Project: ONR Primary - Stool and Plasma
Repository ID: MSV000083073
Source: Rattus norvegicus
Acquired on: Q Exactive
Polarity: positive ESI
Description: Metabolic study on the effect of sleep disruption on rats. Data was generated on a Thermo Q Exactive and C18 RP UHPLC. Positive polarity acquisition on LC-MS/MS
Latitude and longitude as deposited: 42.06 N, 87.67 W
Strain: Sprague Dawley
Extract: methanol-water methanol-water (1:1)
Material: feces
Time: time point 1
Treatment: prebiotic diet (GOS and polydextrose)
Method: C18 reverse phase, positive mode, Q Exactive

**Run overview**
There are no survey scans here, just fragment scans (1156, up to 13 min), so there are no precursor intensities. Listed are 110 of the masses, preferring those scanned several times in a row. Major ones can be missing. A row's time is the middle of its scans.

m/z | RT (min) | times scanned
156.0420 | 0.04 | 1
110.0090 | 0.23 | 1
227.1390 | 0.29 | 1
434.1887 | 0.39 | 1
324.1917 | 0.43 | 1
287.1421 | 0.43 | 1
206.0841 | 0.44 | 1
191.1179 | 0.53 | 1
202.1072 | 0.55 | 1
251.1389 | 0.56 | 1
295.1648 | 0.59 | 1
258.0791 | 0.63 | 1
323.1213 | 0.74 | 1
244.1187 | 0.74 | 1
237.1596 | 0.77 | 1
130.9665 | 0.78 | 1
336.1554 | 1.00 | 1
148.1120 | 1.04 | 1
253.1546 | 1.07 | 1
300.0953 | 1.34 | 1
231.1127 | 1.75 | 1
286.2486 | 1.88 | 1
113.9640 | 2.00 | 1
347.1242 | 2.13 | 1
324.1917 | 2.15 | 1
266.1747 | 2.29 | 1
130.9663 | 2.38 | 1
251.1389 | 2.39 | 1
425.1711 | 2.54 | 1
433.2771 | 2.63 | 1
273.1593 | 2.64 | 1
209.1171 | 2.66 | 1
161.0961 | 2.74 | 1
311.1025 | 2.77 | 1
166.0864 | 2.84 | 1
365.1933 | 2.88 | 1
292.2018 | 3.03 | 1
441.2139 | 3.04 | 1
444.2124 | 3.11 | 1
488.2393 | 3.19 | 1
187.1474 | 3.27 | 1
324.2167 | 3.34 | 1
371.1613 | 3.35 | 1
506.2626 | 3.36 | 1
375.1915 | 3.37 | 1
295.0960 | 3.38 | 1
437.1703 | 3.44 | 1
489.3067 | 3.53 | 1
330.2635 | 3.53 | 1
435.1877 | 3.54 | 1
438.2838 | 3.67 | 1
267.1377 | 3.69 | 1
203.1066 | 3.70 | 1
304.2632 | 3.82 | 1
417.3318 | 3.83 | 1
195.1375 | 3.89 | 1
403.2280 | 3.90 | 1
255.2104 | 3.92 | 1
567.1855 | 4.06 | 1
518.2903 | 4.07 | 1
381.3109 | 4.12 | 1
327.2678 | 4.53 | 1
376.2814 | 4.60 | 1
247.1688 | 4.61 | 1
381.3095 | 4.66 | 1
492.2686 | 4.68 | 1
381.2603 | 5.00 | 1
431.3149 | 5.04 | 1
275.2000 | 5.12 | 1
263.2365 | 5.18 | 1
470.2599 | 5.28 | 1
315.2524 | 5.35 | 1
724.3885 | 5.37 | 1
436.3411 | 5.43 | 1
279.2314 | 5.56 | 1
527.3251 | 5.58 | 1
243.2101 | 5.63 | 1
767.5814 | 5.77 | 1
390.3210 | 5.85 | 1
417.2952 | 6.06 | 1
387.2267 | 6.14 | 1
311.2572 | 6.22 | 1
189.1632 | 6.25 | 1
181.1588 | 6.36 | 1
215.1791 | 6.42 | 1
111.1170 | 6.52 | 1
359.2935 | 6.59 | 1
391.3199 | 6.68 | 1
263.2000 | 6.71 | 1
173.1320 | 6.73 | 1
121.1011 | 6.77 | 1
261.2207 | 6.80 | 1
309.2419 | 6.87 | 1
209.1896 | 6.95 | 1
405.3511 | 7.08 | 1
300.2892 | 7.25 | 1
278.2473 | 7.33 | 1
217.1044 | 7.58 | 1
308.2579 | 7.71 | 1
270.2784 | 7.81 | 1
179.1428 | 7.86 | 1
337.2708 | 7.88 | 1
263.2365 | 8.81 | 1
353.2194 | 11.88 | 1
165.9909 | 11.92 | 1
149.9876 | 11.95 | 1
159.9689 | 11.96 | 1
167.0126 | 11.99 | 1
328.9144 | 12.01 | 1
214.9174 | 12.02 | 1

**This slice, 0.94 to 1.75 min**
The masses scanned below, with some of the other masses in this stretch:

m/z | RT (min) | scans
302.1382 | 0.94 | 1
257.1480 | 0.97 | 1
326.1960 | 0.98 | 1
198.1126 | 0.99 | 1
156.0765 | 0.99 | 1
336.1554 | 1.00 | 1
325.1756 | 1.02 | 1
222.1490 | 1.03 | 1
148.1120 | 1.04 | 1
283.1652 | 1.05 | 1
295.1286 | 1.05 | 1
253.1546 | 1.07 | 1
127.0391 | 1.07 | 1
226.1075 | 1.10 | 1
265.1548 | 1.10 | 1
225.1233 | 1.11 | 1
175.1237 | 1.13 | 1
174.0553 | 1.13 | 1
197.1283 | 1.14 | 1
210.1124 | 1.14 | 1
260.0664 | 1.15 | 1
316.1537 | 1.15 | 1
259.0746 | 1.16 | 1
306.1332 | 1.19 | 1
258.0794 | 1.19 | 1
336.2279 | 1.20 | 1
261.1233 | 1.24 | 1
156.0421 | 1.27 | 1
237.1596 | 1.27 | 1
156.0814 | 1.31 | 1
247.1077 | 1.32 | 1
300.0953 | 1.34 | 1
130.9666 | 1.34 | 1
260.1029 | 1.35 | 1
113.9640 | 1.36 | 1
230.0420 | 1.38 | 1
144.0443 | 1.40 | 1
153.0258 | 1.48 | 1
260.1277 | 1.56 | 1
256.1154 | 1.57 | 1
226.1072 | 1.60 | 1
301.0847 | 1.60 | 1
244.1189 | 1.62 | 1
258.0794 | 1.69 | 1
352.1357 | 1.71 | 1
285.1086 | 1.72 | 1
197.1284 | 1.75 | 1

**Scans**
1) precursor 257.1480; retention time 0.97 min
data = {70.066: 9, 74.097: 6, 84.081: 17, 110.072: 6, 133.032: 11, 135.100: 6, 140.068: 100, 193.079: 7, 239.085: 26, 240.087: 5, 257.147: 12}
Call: The ion is C10H22N2NaO4+. (p = 0.90). Likely class: Carboxylic acids and derivatives.
Peaks: 257.147 C10H22N2NaO4+ precursor | 140.068 C5H11NNaO2+ | 84.081 C5H10N+ | 74.097 C4H12N+ | 70.066 C4H8N+

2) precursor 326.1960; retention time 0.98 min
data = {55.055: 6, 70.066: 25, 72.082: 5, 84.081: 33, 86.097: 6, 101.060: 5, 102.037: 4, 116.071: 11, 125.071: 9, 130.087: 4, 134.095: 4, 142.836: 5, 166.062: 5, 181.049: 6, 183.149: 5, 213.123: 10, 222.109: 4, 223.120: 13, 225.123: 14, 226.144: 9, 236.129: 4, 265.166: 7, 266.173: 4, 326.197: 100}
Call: Fragments with one fitting formula: 130.087 C6H12NO2+, 125.071 C6H9N2O+, 116.071 C5H10NO2+, 101.060 C5H9O2+, 86.097 C5H12N+, 84.081 C5H10N+, 70.066 C4H8N+.

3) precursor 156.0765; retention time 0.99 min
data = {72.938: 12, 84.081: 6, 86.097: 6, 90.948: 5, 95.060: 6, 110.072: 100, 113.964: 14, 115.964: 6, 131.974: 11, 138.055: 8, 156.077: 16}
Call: Likely histidine, NC(Cc1c[nH]cn1)C(=O)O or a close isomer (C6H9N3O2, [M+H]+). (p = 0.81). Likely class: Carboxylic acids and derivatives.
Possible structures for C6H9N3O2 [M+H]+ (probability): histidine, NC(Cc1c[nH]cn1)C(=O)O 0.45 | not listed 0.55
Peaks: 156.077 C6H10N3O2+ precursor | 110.072 C5H8N3+ (CH2O2 lost) | 95.060 C5H7N2+ (CH3NO2 lost) | 84.081 C5H10N+ (CN2O2 lost)

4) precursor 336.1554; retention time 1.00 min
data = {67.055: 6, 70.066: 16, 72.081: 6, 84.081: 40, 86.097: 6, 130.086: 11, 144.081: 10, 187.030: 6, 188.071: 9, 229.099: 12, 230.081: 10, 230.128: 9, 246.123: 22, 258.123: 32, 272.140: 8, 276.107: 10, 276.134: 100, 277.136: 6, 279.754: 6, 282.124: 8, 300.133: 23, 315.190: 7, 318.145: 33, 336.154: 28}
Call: C16H22N3O5+; most likely C16H21N3O5 as [M+H]+. No structure assigned. This scan alone may not settle the call. (p = 0.87).
Peaks: 336.154 C16H22N3O5+ precursor | 318.145 C16H20N3O4+ (H2O lost) | 300.133 C16H18N3O3+ (2 H2O lost) | 282.124 C16H16N3O2+ (3 H2O lost) | 276.134 C14H18N3O3+ (C2H4O2 lost) | 272.140 C15H18N3O2+ (CH2O2 + H2O lost) | 246.123 C13H16N3O2+ (C3H6O3 lost) | 230.081 C13H12NO3+ | 188.071 C11H10NO2+ | 144.081 C10H10N+ | 130.086 C6H12NO2+ | 86.097 C5H12N+ | 84.081 C5H10N+ | 72.081 C4H10N+ | 70.066 C4H8N+ | 67.055 C5H7+

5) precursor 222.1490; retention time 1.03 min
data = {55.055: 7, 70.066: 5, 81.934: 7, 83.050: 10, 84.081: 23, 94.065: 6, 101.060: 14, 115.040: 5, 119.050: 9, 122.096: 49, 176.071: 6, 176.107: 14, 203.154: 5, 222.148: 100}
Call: Ion formula probably C13H20NO2+. (p = 0.61).
Peaks: 222.148 C13H20NO2+ precursor | 176.107 C11H14NO+ (C2H6O lost) | 122.096 C8H12N+ | 119.050 C8H7O+ | 101.060 C5H9O2+ | 94.065 C6H8N+ | 84.081 C5H10N+ | 83.050 C5H7O+ | 70.066 C4H8N+ | 55.055 C4H7+

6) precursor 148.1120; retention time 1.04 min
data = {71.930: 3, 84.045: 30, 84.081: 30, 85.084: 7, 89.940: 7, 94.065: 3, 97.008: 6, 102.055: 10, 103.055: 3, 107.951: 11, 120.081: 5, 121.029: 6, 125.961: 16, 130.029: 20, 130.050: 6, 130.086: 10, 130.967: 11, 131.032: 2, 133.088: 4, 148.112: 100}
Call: Ion formula probably C10H14N+. The call may need more than this one scan.

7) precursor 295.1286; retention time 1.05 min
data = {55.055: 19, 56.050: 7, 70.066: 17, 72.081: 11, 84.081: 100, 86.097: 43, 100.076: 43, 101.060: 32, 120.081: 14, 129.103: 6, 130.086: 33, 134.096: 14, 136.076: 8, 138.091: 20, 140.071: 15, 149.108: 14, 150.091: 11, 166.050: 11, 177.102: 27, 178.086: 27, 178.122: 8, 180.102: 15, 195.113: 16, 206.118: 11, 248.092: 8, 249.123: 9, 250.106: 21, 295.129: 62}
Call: C14H19N2O5+; most likely C14H18N2O5 as [M+H]+. No structure assigned. (p = 0.87).
Peaks: 295.129 C14H19N2O5+ precursor | 249.123 C13H17N2O3+ (CH2O2 lost) | 248.092 C13H14NO4+ (CH5NO lost) | 206.118 C12H16NO2+ (C2H3NO3 lost) | 195.113 C10H15N2O2+ | 180.102 C10H14NO2+ | 178.122 C11H16NO+ | 178.086 C10H12NO2+ | 177.102 C10H13N2O+ | 166.050 C8H8NO3+ | 150.091 C9H12NO+ | 149.108 C9H13N2+ | 140.071 C7H10NO2+ | 138.091 C8H12NO+ | 136.076 C8H10NO+ | 134.096 C9H12N+ | 130.086 C6H12NO2+ | 129.103 C6H13N2O+ | 120.081 C8H10N+ | 101.060 C5H9O2+ | 100.076 C5H10NO+ | 86.097 C5H12N+ | 84.081 C5H10N+ | 72.081 C4H10N+ | 70.066 C4H8N+ | 56.050 C3H6N+ | 55.055 C4H7+

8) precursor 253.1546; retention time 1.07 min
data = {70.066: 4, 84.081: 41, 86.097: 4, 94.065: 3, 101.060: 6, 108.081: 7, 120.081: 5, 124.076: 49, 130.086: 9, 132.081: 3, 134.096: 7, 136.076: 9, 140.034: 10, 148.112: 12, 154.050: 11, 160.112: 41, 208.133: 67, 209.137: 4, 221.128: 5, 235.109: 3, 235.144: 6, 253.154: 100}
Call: Ion formula probably C13H21N2O3+. (p = 0.57).
Peaks: 253.154 C13H21N2O3+ precursor | 235.144 C13H19N2O2+ (H2O lost) | 221.128 C12H17N2O2+ (CH4O lost) | 208.133 C12H18NO2+ (CH3NO lost) | 160.112 C11H14N+ (C2H7NO3 lost) | 154.050 C7H8NO3+ (C6H13N lost) | 148.112 C10H14N+ | 140.034 C6H6NO3+ | 136.076 C8H10NO+ | 134.096 C9H12N+ | 132.081 C9H10N+ | 130.086 C6H12NO2+ | 124.076 C7H10NO+ | 120.081 C8H10N+ | 108.081 C7H10N+ | 101.060 C5H9O2+ | 94.065 C6H8N+ | 86.097 C5H12N+ | 84.081 C5H10N+ | 70.066 C4H8N+

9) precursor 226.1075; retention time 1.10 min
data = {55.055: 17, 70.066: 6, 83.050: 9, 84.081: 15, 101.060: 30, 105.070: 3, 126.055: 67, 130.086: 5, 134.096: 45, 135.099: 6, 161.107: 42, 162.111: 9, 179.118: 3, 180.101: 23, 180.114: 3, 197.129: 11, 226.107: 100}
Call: C11H16NO4+; most likely C11H15NO4 as [M+H]+. No structure assigned. (p = 0.79).
Possible structures for C11H15NO4 [M+H]+ (probability): 5-(3-hydroxy-2-methyl-4-oxo-1-pyridinyl)pentanoic acid, Cc1c(O)c(=O)ccn1CCCCC(=O)O 0.16 | not listed 0.84
Peaks: 226.107 C11H16NO4+ precursor | 180.101 C10H14NO2+ (CH2O2 lost) | 134.096 C9H12N+ (C2H4O4 lost) | 130.086 C6H12NO2+ (C5H4O2 lost) | 126.055 C6H8NO2+ | 105.070 C8H9+ | 101.060 C5H9O2+ | 84.081 C5H10N+ | 83.050 C5H7O+ | 70.066 C4H8N+ | 55.055 C4H7+

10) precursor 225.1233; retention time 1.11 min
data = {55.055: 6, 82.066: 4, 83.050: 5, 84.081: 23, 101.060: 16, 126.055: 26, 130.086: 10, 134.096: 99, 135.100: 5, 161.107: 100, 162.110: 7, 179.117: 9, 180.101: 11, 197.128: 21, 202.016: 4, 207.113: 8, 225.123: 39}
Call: Tentatively 2-amino-6-(2-formylpyrrol-1-yl)hexanoic acid, NC(CCCCn1cccc1C=O)C(=O)O (C11H16N2O3, [M+H]+). (p = 0.50). Likely class: Carboxylic acids and derivatives.
Possible structures for C11H16N2O3 [M+H]+ (probability): 2-amino-6-(2-formylpyrrol-1-yl)hexanoic acid, NC(CCCCn1cccc1C=O)C(=O)O 0.50 | not listed 0.50
Peaks: 225.123 C11H17N2O3+ precursor | 207.113 C11H15N2O2+ (H2O lost) | 197.128 C10H17N2O2+ (CO lost) | 179.117 C10H15N2O+ (CH2O2 lost) | 161.107 C10H13N2+ (CH2O2 + H2O lost) | 134.096 C9H12N+ (C2H5NO3 lost) | 130.086 C6H12NO2+ (C5H5NO lost) | 126.055 C6H8NO2+ (C5H9NO lost) | 101.060 C5H9O2+ | 84.081 C5H10N+ | 83.050 C5H7O+ | 82.066 C5H8N+ | 55.055 C4H7+

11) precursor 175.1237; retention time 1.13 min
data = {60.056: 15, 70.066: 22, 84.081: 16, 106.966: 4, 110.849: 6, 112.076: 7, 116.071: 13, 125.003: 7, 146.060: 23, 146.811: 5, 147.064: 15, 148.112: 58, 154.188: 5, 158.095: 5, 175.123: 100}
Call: C11H15N2+; most likely C11H14N2 as [M+H]+. No structure assigned. (p = 0.86).
Peaks: 175.123 C11H15N2+ precursor | 148.112 C10H14N+ (HCN lost) | 84.081 C5H10N+ (C6H5N lost) | 70.066 C4H8N+

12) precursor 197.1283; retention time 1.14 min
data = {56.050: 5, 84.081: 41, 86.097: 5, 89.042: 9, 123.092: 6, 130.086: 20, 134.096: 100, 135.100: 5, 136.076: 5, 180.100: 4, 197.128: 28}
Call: The ion is C10H17N2O2+. (p = 1.00). Likely class: Carboxylic acids and derivatives.
Peaks: 197.128 C10H17N2O2+ precursor | 136.076 C8H10NO+ (C2H7NO lost) | 134.096 C9H12N+ (CH5NO2 lost) | 130.086 C6H12NO2+ (C4H5N lost) | 123.092 C7H11N2+ (C3H6O2 lost) | 86.097 C5H12N+ | 84.081 C5H10N+ | 56.050 C3H6N+

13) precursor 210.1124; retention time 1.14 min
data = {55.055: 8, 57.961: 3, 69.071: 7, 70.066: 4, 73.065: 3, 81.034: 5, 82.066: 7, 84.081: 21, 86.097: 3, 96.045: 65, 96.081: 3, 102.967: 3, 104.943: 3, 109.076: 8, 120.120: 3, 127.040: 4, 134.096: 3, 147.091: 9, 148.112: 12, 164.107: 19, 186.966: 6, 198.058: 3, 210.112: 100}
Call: The ion is C11H16NO3+. (p = 0.99).
Peaks: 210.112 C11H16NO3+ precursor | 164.107 C10H14NO+ (CH2O2 lost) | 148.112 C10H14N+ (CH2O3 lost) | 127.040 C6H7O3+ (C5H9N lost) | 96.081 C6H10N+ | 96.045 C5H6NO+ | 86.097 C5H12N+ | 84.081 C5H10N+ | 82.066 C5H8N+ | 81.034 C5H5O+ | 73.065 C4H9O+ | 70.066 C4H8N+ | 69.071 C5H9+ | 55.055 C4H7+

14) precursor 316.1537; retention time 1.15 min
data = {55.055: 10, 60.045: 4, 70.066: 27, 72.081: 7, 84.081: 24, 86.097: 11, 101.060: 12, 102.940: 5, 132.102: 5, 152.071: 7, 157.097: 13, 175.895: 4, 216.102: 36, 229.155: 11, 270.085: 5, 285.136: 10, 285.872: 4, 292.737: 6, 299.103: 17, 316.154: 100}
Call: The ion is C18H22NO4+. This scan alone may not settle the call. (p = 0.96).
Peaks: 316.154 C18H22NO4+ precursor | 285.136 C17H19NO3+• | 216.102 C13H14NO2+ | 152.071 C8H10NO2+ | 132.102 C6H14NO2+ | 101.060 C5H9O2+ | 86.097 C5H12N+ | 84.081 C5H10N+ | 72.081 C4H10N+ | 70.066 C4H8N+ | 60.045 C2H6NO+ | 55.055 C4H7+

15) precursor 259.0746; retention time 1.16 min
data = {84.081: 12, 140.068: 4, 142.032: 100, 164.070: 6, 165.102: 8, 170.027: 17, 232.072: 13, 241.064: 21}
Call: The ion is C10H15N2O4S+. (p = 0.99). Likely class: Carboxylic acids and derivatives.
Peaks: 241.064 C10H13N2O3S+ (H2O lost) | 170.027 C7H8NO2S+ (C3H7NO2 lost) | 165.102 C9H13N2O+ (CH2O3S lost) | 164.070 C9H10NO2+ (CH5NO2S lost) | 142.032 C6H8NOS+ | 84.081 C5H10N+

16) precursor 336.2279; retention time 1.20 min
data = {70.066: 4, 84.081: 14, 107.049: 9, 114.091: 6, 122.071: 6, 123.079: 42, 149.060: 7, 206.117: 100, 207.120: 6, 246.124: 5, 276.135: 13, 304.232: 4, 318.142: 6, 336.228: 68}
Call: Ion formula probably C18H30N3O3+. (p = 0.57).
Possible structures for C18H29N3O3 [M+H]+ (probability): CC(=O)NCCCCNCCCNC(=O)CCc1ccc(O)cc1 (in silico) 0.17 | not listed 0.83
Peaks: 336.228 C18H30N3O3+ precursor | 206.117 C12H16NO2+ | 149.060 C9H9O2+ | 123.079 C6H9N3+• | 122.071 C6H8N3+ | 114.091 C6H12NO+ | 107.049 C7H7O+ | 84.081 C5H10N+ | 70.066 C4H8N+

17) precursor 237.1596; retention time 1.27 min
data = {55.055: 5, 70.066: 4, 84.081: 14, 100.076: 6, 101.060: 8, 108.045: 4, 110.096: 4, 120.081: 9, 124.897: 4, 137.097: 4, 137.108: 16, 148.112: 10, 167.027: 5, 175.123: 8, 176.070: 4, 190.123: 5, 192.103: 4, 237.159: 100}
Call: Ion formula probably C13H21N2O2+. (p = 0.59).
Peaks: 237.159 C13H21N2O2+ precursor | 192.103 C11H14NO2+ (C2H7N lost) | 190.123 C12H16NO+ (CH5NO lost) | 175.123 C11H15N2+ (C2H6O2 lost) | 148.112 C10H14N+ (C3H7NO2 lost) | 137.108 C8H13N2+ | 120.081 C8H10N+ | 110.096 C7H12N+ | 108.045 C6H6NO+ | 101.060 C5H9O2+ | 100.076 C5H10NO+ | 84.081 C5H10N+ | 70.066 C4H8N+ | 55.055 C4H7+

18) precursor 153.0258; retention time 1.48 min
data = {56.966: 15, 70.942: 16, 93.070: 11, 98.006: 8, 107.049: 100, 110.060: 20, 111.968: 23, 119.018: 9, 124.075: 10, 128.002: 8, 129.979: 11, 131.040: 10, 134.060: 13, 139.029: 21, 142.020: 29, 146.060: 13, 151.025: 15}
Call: Fragments with one fitting formula: 107.049 C7H7O+.

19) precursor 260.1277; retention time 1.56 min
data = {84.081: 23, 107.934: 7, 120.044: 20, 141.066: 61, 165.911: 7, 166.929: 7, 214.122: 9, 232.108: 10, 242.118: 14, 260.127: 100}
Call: Neutral losses: H2O to 242.118. Fragments with one fitting formula: 84.081 C5H10N+.

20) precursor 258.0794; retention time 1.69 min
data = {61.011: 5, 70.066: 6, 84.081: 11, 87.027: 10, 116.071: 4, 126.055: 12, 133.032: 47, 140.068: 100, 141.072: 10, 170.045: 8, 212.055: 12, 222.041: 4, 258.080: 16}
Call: Fragments with one fitting formula: 84.081 C5H10N+, 70.066 C4H8N+.

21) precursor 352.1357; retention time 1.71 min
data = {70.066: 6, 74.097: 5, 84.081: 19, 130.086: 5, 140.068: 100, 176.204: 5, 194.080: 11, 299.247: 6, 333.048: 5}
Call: Fragments with one fitting formula: 84.081 C5H10N+, 74.097 C4H12N+, 70.066 C4H8N+. Ranked ion formulas (unconfirmed): C15H23NNaO7+ 0.39.

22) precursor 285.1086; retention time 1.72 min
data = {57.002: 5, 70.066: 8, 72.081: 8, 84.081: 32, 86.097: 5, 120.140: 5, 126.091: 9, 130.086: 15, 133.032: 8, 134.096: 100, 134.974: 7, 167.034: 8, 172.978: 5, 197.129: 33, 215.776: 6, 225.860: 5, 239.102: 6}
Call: Ranked ion formulas (unconfirmed): C12H17N2O6+ 0.50. If right, neutral C12H16N2O6, [M+H]+. Assuming C12H17N2O6+: peaks explained: 239.102 C11H15N2O4+, 197.129 C10H17N2O2+, 167.034 C8H7O4+, 134.096 C9H12N+, 130.086 C6H12NO2+, 126.091 C7H12NO+, 86.097 C5H12N+, 84.081 C5H10N+, 72.081 C4H10N+, 70.066 C4H8N+.

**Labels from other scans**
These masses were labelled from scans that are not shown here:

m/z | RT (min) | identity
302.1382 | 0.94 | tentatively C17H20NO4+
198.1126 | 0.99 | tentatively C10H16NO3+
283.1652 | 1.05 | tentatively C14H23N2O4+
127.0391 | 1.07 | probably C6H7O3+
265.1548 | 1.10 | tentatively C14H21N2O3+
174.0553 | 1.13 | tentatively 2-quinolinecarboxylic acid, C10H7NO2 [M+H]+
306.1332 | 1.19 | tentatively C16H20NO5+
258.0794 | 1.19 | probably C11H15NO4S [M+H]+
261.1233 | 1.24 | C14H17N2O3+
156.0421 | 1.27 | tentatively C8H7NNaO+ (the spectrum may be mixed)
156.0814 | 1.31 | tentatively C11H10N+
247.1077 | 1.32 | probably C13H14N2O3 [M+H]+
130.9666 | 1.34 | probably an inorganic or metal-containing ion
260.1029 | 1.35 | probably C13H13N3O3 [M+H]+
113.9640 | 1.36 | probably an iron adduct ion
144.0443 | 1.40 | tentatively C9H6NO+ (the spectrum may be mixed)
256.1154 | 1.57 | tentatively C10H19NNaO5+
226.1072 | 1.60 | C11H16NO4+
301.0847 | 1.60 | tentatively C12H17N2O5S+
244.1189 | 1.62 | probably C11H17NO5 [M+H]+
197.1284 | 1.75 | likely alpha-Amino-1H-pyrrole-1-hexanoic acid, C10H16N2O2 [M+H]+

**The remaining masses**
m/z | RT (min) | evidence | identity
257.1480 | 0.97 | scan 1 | C10H22N2NaO4+
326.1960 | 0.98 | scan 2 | unknown
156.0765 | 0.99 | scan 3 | likely histidine or an isomer, C6H9N3O2 [M+H]+
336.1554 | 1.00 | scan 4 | probably C16H21N3O5 [M+H]+
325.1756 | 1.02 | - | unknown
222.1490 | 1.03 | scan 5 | tentatively C13H20NO2+
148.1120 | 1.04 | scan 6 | tentatively C10H14N+
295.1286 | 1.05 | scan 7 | probably C14H18N2O5 [M+H]+
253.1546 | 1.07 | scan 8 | tentatively C13H21N2O3+
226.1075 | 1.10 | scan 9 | probably C11H15NO4 [M+H]+
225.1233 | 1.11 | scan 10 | tentatively 2-amino-6-(2-formylpyrrol-1-yl)hexanoic acid, C11H16N2O3 [M+H]+
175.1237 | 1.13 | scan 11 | probably C11H14N2 [M+H]+
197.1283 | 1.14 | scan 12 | C10H17N2O2+
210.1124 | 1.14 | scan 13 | C11H16NO3+
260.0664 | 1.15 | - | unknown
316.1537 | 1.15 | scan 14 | probably C18H22NO4+
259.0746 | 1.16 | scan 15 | C10H15N2O4S+
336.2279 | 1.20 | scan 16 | tentatively C18H30N3O3+
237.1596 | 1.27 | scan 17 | tentatively C13H21N2O2+
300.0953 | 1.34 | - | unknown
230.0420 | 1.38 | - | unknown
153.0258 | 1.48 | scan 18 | unknown
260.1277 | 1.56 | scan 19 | unknown
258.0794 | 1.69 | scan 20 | unknown
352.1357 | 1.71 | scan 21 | unknown
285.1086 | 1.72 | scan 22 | unknown